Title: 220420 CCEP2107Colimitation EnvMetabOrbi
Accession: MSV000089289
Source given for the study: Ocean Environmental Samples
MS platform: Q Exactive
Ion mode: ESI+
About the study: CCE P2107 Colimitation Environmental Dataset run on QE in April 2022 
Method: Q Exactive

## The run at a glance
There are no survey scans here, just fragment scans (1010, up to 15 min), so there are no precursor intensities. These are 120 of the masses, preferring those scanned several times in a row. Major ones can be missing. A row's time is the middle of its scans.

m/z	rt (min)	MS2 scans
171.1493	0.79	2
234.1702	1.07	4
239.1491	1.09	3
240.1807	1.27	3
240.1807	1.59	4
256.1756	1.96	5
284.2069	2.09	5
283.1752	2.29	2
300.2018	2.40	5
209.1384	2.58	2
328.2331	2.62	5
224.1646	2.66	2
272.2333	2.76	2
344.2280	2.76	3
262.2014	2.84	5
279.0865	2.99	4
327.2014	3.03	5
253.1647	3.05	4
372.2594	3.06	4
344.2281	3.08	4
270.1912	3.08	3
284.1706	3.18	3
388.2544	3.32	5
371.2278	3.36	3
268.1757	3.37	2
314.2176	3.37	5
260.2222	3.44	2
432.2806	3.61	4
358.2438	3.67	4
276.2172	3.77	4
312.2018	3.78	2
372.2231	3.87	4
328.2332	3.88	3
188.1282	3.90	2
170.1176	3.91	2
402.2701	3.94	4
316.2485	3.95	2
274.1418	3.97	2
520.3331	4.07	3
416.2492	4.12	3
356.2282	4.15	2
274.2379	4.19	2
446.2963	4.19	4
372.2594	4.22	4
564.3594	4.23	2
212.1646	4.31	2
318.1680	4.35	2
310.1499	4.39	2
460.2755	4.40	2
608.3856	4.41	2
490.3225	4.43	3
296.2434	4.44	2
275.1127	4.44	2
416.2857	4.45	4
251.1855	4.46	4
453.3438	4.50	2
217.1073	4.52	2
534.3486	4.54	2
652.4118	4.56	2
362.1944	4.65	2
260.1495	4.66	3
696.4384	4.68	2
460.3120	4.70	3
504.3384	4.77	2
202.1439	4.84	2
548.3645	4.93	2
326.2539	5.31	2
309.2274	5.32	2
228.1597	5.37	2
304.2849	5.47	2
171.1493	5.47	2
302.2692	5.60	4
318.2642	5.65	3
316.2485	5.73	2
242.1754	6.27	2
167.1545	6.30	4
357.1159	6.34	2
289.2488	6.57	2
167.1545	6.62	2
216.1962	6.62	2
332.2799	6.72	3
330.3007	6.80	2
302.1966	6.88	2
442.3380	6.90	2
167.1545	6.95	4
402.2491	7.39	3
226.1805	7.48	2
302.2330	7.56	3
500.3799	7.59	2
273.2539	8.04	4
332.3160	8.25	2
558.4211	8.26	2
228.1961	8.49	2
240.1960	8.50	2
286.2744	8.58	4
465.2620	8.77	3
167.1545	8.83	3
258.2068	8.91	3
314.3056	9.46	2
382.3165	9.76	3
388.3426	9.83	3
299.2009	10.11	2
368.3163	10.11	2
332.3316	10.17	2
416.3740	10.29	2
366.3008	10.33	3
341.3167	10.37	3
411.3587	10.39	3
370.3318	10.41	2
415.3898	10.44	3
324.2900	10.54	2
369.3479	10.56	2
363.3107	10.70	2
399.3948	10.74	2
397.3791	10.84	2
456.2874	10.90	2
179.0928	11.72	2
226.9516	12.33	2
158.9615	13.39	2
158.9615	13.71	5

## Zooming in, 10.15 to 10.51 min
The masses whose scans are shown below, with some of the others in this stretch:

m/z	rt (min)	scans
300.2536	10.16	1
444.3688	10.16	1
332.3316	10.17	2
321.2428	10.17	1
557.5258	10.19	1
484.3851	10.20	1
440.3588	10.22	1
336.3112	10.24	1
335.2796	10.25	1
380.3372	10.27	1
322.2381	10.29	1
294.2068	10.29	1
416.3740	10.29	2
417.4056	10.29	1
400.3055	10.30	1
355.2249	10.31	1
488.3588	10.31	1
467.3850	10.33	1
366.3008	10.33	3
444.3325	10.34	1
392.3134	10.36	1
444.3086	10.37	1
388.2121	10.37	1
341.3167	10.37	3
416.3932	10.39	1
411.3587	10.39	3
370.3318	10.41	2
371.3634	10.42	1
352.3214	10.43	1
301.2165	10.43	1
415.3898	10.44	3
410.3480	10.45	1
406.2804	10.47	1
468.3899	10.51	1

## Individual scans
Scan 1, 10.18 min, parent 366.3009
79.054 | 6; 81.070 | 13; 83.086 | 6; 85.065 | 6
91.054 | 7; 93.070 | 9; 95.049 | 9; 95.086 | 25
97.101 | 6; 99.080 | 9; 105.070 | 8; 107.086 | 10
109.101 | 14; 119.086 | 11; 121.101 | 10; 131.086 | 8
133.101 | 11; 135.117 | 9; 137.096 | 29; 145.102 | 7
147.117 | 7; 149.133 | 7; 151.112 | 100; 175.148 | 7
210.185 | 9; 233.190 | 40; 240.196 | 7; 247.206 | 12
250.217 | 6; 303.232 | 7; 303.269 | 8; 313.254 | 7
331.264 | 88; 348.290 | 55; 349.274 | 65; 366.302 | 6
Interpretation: The ion is C22H40NO3+. (p = 0.99).
Peak formulas, by exact mass: 366.302 precursor; 349.274 C22H37O3+ (NH3 lost); 348.290 C22H38NO2+ (H2O lost); 331.264 C22H35O2+ (H2O + NH3 lost); 313.254 C22H33O+ (2 H2O + NH3 lost); 303.269 C21H35O+ (CH5NO2 lost); 303.232 C20H31O2+; 250.217 C16H28NO+ (C6H12O2 lost); 247.206 C17H27O+ (C5H13NO2 lost); 240.196 C14H26NO2+ (C8H14O lost); 233.190 C16H25O+ (C6H15NO2 lost); 210.185 C13H24NO+ (C9H16O2 lost); 175.148 C13H19+ (C9H21NO3 lost); 151.112 C10H15O+; 149.133 C11H17+; 147.117 C11H15+; 145.102 C11H13+; 137.096 C9H13O+; 135.117 C10H15+; 133.101 C10H13+; 131.086 C10H11+; 121.101 C9H13+; 119.086 C9H11+; 109.101 C8H13+; 107.086 C8H11+; 105.070 C8H9+; 99.080 C6H11O+; 97.101 C7H13+; 95.086 C7H11+; 95.049 C6H7O+; 93.070 C7H9+; 91.054 C7H7+; 85.065 C5H9O+; 83.086 C6H11+; 81.070 C6H9+; 79.054 C6H7+

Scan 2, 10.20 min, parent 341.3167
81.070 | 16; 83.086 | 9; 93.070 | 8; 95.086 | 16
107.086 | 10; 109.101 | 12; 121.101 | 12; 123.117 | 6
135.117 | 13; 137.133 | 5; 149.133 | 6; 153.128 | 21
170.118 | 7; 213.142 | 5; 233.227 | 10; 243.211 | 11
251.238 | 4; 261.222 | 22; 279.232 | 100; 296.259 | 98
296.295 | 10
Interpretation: Likely formula C20H40N2O2 ([M+H]+, ion C20H41N2O2+). This scan alone may not settle the call. (p = 0.80).
Peak formulas, by exact mass: 296.295 C19H38NO+ (CH3NO lost); 296.259 C18H34NO2+ (C2H7N lost); 251.238 C17H31O+ (C3H10N2O lost); 233.227 C17H29+; 170.118 C9H16NO2+ (C11H25N lost); 153.128 C10H17O+ (C10H24N2O lost); 149.133 C11H17+; 137.133 C10H17+; 135.117 C10H15+; 123.117 C9H15+; 121.101 C9H13+; 109.101 C8H13+; 107.086 C8H11+; 95.086 C7H11+; 93.070 C7H9+; 83.086 C6H11+; 81.070 C6H9+

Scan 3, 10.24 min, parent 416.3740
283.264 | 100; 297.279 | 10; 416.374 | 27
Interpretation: The ion is C24H50NO4+. (p = 0.98).
Peak formulas, by exact mass: 416.374 precursor; 297.279 C19H37O2+ (C5H13NO2 lost); 283.264 C18H35O2+ (C6H15NO2 lost)

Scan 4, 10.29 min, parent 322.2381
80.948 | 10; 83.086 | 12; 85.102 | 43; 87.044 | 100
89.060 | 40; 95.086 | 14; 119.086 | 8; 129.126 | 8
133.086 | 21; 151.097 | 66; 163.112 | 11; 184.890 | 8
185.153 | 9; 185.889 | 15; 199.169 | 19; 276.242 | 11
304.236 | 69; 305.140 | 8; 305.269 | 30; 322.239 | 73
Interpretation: Likely formula C19H28O3 ([M+NH4]+, ion C19H32NO3+). (p = 0.94).
Peak formulas, by exact mass: 322.239 precursor; 199.169 C12H23O2+ (C7H9NO lost); 185.153 C11H21O2+ (C8H11NO lost); 163.112 C11H15O+ (C8H17NO2 lost); 119.086 C9H11+; 95.086 C7H11+; 87.044 C4H7O2+; 85.102 C6H13+; 83.086 C6H11+

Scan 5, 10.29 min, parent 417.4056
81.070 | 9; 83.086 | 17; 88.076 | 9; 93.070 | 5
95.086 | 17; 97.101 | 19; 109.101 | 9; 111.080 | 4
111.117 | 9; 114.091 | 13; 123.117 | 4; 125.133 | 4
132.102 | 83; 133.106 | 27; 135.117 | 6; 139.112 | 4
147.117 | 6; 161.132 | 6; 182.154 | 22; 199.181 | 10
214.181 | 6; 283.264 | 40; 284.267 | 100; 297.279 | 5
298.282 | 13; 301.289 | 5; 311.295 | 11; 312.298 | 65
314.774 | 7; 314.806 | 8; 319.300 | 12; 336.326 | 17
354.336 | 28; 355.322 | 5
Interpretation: Small ions: 147.117 C11H15+, 135.117 C10H15+, 132.102 C6H14NO2+, 114.091 C6H12NO+, 111.117 C8H15+, 109.101 C8H13+, 97.101 C7H13+, 95.086 C7H11+, 93.070 C7H9+, 88.076 C4H10NO+, 83.086 C6H11+, 81.070 C6H9+.

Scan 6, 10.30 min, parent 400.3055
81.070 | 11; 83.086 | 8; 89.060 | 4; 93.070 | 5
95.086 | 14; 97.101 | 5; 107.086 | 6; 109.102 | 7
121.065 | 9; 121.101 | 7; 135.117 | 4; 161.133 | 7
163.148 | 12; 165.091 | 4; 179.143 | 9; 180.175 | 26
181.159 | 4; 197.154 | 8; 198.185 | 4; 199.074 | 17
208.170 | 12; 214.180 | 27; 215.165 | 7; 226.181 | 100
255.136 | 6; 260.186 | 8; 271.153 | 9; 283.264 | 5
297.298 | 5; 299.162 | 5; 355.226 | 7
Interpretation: Ion formula probably C22H42NO5+. This scan alone may not settle the call. (p = 0.86).
Peak formulas, by exact mass: 283.264 C18H35O2+ (C4H7NO3 lost); 260.186 C13H26NO4+ (C9H16O lost); 226.181 C13H24NO2+ (C9H18O3 lost); 215.165 C12H23O3+ (C10H19NO2 lost); 214.180 C12H24NO2+ (C10H18O3 lost); 208.170 C13H22NO+ (C9H20O4 lost); 198.185 C12H24NO+; 197.154 C12H21O2+; 181.159 C12H21O+; 180.175 C12H22N+; 179.143 C12H19O+; 165.091 C10H13O2+; 163.148 C12H19+; 161.133 C12H17+; 135.117 C10H15+; 121.101 C9H13+; 121.065 C8H9O+; 109.102 C8H13+; 107.086 C8H11+; 97.101 C7H13+; 95.086 C7H11+; 93.070 C7H9+; 83.086 C6H11+; 81.070 C6H9+

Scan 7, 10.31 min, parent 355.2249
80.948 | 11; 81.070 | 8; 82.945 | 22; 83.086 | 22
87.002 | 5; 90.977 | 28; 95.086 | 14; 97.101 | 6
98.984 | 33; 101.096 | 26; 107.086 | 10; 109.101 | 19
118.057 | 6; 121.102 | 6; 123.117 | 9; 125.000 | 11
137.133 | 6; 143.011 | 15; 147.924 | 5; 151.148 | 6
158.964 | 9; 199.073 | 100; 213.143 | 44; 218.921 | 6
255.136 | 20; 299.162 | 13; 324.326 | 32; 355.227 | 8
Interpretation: Ion formula probably C23H31O3+. Much of the strong signal is not assigned to this ion.

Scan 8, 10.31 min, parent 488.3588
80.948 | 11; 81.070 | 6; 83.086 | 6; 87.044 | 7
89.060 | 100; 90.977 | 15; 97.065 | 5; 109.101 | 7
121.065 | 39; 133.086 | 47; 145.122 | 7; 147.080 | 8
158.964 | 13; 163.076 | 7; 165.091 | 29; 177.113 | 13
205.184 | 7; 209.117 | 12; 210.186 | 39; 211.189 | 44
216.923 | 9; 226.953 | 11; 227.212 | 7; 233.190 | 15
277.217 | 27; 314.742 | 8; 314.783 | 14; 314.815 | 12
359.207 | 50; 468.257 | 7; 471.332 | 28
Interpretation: The ion is C26H50NO7+. (p = 1.00). Class: Benzene and substituted derivatives.
Peak formulas, by exact mass: 471.332 C26H47O7+ (NH3 lost); 359.207 C18H31O7+ (C8H19N lost); 233.190 C16H25O+; 210.186 C13H24NO+; 209.117 C12H17O3+; 165.091 C10H13O2+; 163.076 C10H11O2+; 147.080 C10H11O+; 145.122 C8H17O2+; 121.065 C8H9O+; 109.101 C8H13+; 97.065 C6H9O+; 87.044 C4H7O2+; 83.086 C6H11+; 81.070 C6H9+

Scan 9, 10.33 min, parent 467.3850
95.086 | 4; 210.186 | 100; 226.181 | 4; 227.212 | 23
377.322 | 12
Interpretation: The ion is C27H51N2O4+. (p = 0.98).
Peak formulas, by exact mass: 227.212 C13H27N2O+; 226.181 C13H24NO2+; 210.186 C13H24NO+; 95.086 C7H11+

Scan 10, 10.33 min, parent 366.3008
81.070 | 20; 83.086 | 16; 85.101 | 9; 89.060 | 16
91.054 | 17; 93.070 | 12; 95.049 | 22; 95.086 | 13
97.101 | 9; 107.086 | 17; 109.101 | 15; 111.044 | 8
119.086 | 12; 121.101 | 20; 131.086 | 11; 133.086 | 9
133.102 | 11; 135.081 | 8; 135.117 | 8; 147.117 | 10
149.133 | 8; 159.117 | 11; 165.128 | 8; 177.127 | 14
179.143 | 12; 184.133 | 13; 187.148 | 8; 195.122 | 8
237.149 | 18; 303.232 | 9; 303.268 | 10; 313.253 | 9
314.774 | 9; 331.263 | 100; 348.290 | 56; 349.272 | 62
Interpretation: The ion is C22H40NO3+. (p = 1.00).
Peak formulas, by exact mass: 348.290 C22H38NO2+ (H2O lost); 331.263 C22H35O2+ (H2O + NH3 lost); 313.253 C22H33O+ (2 H2O + NH3 lost); 303.268 C21H35O+ (CH5NO2 lost); 303.232 C20H31O2+; 237.149 C14H21O3+ (C8H19N lost); 187.148 C14H19+; 184.133 C10H18NO2+ (C12H22O lost); 179.143 C12H19O+ (C10H21NO2 lost); 177.127 C12H17O+ (C10H23NO2 lost); 165.128 C11H17O+; 159.117 C12H15+; 149.133 C11H17+; 147.117 C11H15+; 135.117 C10H15+; 135.081 C9H11O+; 133.102 C10H13+; 131.086 C10H11+; 121.101 C9H13+; 119.086 C9H11+; 111.044 C6H7O2+; 109.101 C8H13+; 107.086 C8H11+; 97.101 C7H13+; 95.086 C7H11+; 95.049 C6H7O+; 93.070 C7H9+; 91.054 C7H7+; 85.101 C6H13+; 83.086 C6H11+; 81.070 C6H9+

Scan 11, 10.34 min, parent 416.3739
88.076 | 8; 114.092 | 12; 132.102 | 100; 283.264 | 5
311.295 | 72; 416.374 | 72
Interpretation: The ion is C24H50NO4+. (p = 1.00). Class: Fatty Acyls.
Peak formulas, by exact mass: 416.374 precursor; 311.295 C20H39O2+ (C4H11NO2 lost); 283.264 C18H35O2+ (C6H15NO2 lost); 132.102 C6H14NO2+; 114.092 C6H12NO+; 88.076 C4H10NO+

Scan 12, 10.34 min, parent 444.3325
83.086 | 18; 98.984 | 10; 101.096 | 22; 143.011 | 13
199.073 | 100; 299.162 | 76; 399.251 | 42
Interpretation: Likely formula C24H42O6 ([M+NH4]+, ion C24H46NO6+). Much of the strong signal is not assigned to this ion.

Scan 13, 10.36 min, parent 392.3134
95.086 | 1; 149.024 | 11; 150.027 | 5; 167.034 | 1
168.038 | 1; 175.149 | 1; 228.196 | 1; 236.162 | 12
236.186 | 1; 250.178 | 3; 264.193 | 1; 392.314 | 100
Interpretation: The ion is C22H43NNaO3+. Another ion of the same compound would help confirm this.

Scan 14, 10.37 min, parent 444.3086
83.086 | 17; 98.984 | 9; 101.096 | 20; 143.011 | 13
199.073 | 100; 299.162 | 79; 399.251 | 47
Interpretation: Likely formula C20H43O7P ([M+NH4]+, ion C20H47NO7P+). (p = 0.85).
Peak formulas, by exact mass: 399.251 C18H40O7P+ (C2H7N lost); 299.162 C12H28O6P+ (C8H19NO lost); 199.073 C6H16O5P+; 143.011 C2H8O5P+; 101.096 C6H13O+; 98.984 H4O4P+; 83.086 C6H11+
Chance of each structure for C20H43O7P [M+NH4]+: CCCCCCOCCOP(=O)(OCCOCCCC)OCCOCCCC (in silico) 0.10; other 0.90

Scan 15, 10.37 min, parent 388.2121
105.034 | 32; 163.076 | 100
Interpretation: The ion is C22H30NO5+. (p = 0.96).
Peak formulas, by exact mass: 163.076 C10H11O2+; 105.034 C7H5O+

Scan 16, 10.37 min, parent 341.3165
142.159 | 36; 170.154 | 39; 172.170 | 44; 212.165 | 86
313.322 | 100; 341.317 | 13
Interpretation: Likely formula C20H40N2O2 ([M+H]+, ion C20H41N2O2+). (p = 0.99).
Peak formulas, by exact mass: 341.317 precursor; 313.322 C19H41N2O+ (CO lost); 212.165 C12H22NO2+ (C8H19N lost); 172.170 C10H22NO+ (C10H19NO lost); 170.154 C10H20NO+ (C10H21NO lost); 142.159 C9H20N+ (C11H21NO2 lost)

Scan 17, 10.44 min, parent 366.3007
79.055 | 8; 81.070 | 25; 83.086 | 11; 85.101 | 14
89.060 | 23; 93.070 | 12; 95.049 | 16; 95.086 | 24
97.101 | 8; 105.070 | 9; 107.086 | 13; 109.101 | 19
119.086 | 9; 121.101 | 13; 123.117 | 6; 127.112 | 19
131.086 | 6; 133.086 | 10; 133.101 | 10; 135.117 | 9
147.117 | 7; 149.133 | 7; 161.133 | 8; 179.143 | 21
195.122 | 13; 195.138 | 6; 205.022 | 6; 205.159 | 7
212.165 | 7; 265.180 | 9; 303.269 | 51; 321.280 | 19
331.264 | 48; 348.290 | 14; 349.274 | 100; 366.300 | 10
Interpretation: The ion is C22H40NO3+. (p = 1.00).
Peak formulas, by exact mass: 366.300 precursor; 349.274 C22H37O3+ (NH3 lost); 348.290 C22H38NO2+ (H2O lost); 331.264 C22H35O2+ (H2O + NH3 lost); 321.280 C21H37O2+ (CH3NO lost); 303.269 C21H35O+ (CH5NO2 lost); 265.180 C16H25O3+ (C6H15N lost); 212.165 C12H22NO2+ (C10H18O lost); 205.159 C14H21O+ (C8H19NO2 lost); 195.138 C12H19O2+ (C10H21NO lost); 179.143 C12H19O+ (C10H21NO2 lost); 161.133 C12H17+; 149.133 C11H17+; 147.117 C11H15+; 135.117 C10H15+; 133.101 C10H13+; 131.086 C10H11+; 127.112 C8H15O+; 123.117 C9H15+; 121.101 C9H13+; 119.086 C9H11+; 109.101 C8H13+; 107.086 C8H11+; 105.070 C8H9+; 97.101 C7H13+; 95.086 C7H11+; 95.049 C6H7O+; 93.070 C7H9+; 85.101 C6H13+; 83.086 C6H11+; 81.070 C6H9+; 79.055 C6H7+

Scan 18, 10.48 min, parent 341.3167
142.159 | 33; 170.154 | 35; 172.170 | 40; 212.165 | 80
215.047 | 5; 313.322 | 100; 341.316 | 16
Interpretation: Likely formula C20H40N2O2 ([M+H]+, ion C20H41N2O2+). (p = 0.99).
Peak formulas, by exact mass: 341.316 precursor; 313.322 C19H41N2O+ (CO lost); 212.165 C12H22NO2+ (C8H19N lost); 172.170 C10H22NO+ (C10H19NO lost); 170.154 C10H20NO+ (C10H21NO lost); 142.159 C9H20N+ (C11H21NO2 lost)

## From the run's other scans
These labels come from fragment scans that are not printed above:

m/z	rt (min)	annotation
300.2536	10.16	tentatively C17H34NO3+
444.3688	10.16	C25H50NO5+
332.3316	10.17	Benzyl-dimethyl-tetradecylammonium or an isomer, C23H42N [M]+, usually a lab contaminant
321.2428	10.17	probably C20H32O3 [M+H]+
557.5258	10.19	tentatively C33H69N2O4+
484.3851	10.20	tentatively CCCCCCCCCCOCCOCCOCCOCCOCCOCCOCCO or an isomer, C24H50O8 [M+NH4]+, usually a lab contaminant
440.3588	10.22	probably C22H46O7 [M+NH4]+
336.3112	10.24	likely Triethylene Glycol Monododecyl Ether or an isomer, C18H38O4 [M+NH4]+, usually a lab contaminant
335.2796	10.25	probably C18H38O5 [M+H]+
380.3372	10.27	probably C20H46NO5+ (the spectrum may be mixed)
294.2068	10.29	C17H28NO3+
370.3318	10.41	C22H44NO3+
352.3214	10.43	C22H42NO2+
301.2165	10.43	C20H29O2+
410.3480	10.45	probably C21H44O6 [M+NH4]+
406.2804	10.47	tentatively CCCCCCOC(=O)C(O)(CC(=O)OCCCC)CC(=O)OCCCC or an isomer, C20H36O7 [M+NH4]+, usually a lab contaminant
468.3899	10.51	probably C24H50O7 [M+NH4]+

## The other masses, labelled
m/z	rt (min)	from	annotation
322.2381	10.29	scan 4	probably C19H28O3 [M+NH4]+
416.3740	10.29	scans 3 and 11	C24H50NO4+
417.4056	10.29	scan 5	unassigned
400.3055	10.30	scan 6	tentatively C22H42NO5+
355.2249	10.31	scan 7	tentatively C23H31O3+ (the spectrum may be mixed)
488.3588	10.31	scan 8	C26H50NO7+
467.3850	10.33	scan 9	C27H51N2O4+
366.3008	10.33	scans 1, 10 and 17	C22H40NO3+
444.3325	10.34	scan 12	probably C24H42O6 [M+NH4]+ (the spectrum may be mixed)
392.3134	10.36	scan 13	probably C22H43NNaO3+
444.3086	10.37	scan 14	probably C20H43O7P [M+NH4]+
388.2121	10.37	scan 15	C22H30NO5+
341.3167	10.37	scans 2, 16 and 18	probably C20H40N2O2 [M+H]+
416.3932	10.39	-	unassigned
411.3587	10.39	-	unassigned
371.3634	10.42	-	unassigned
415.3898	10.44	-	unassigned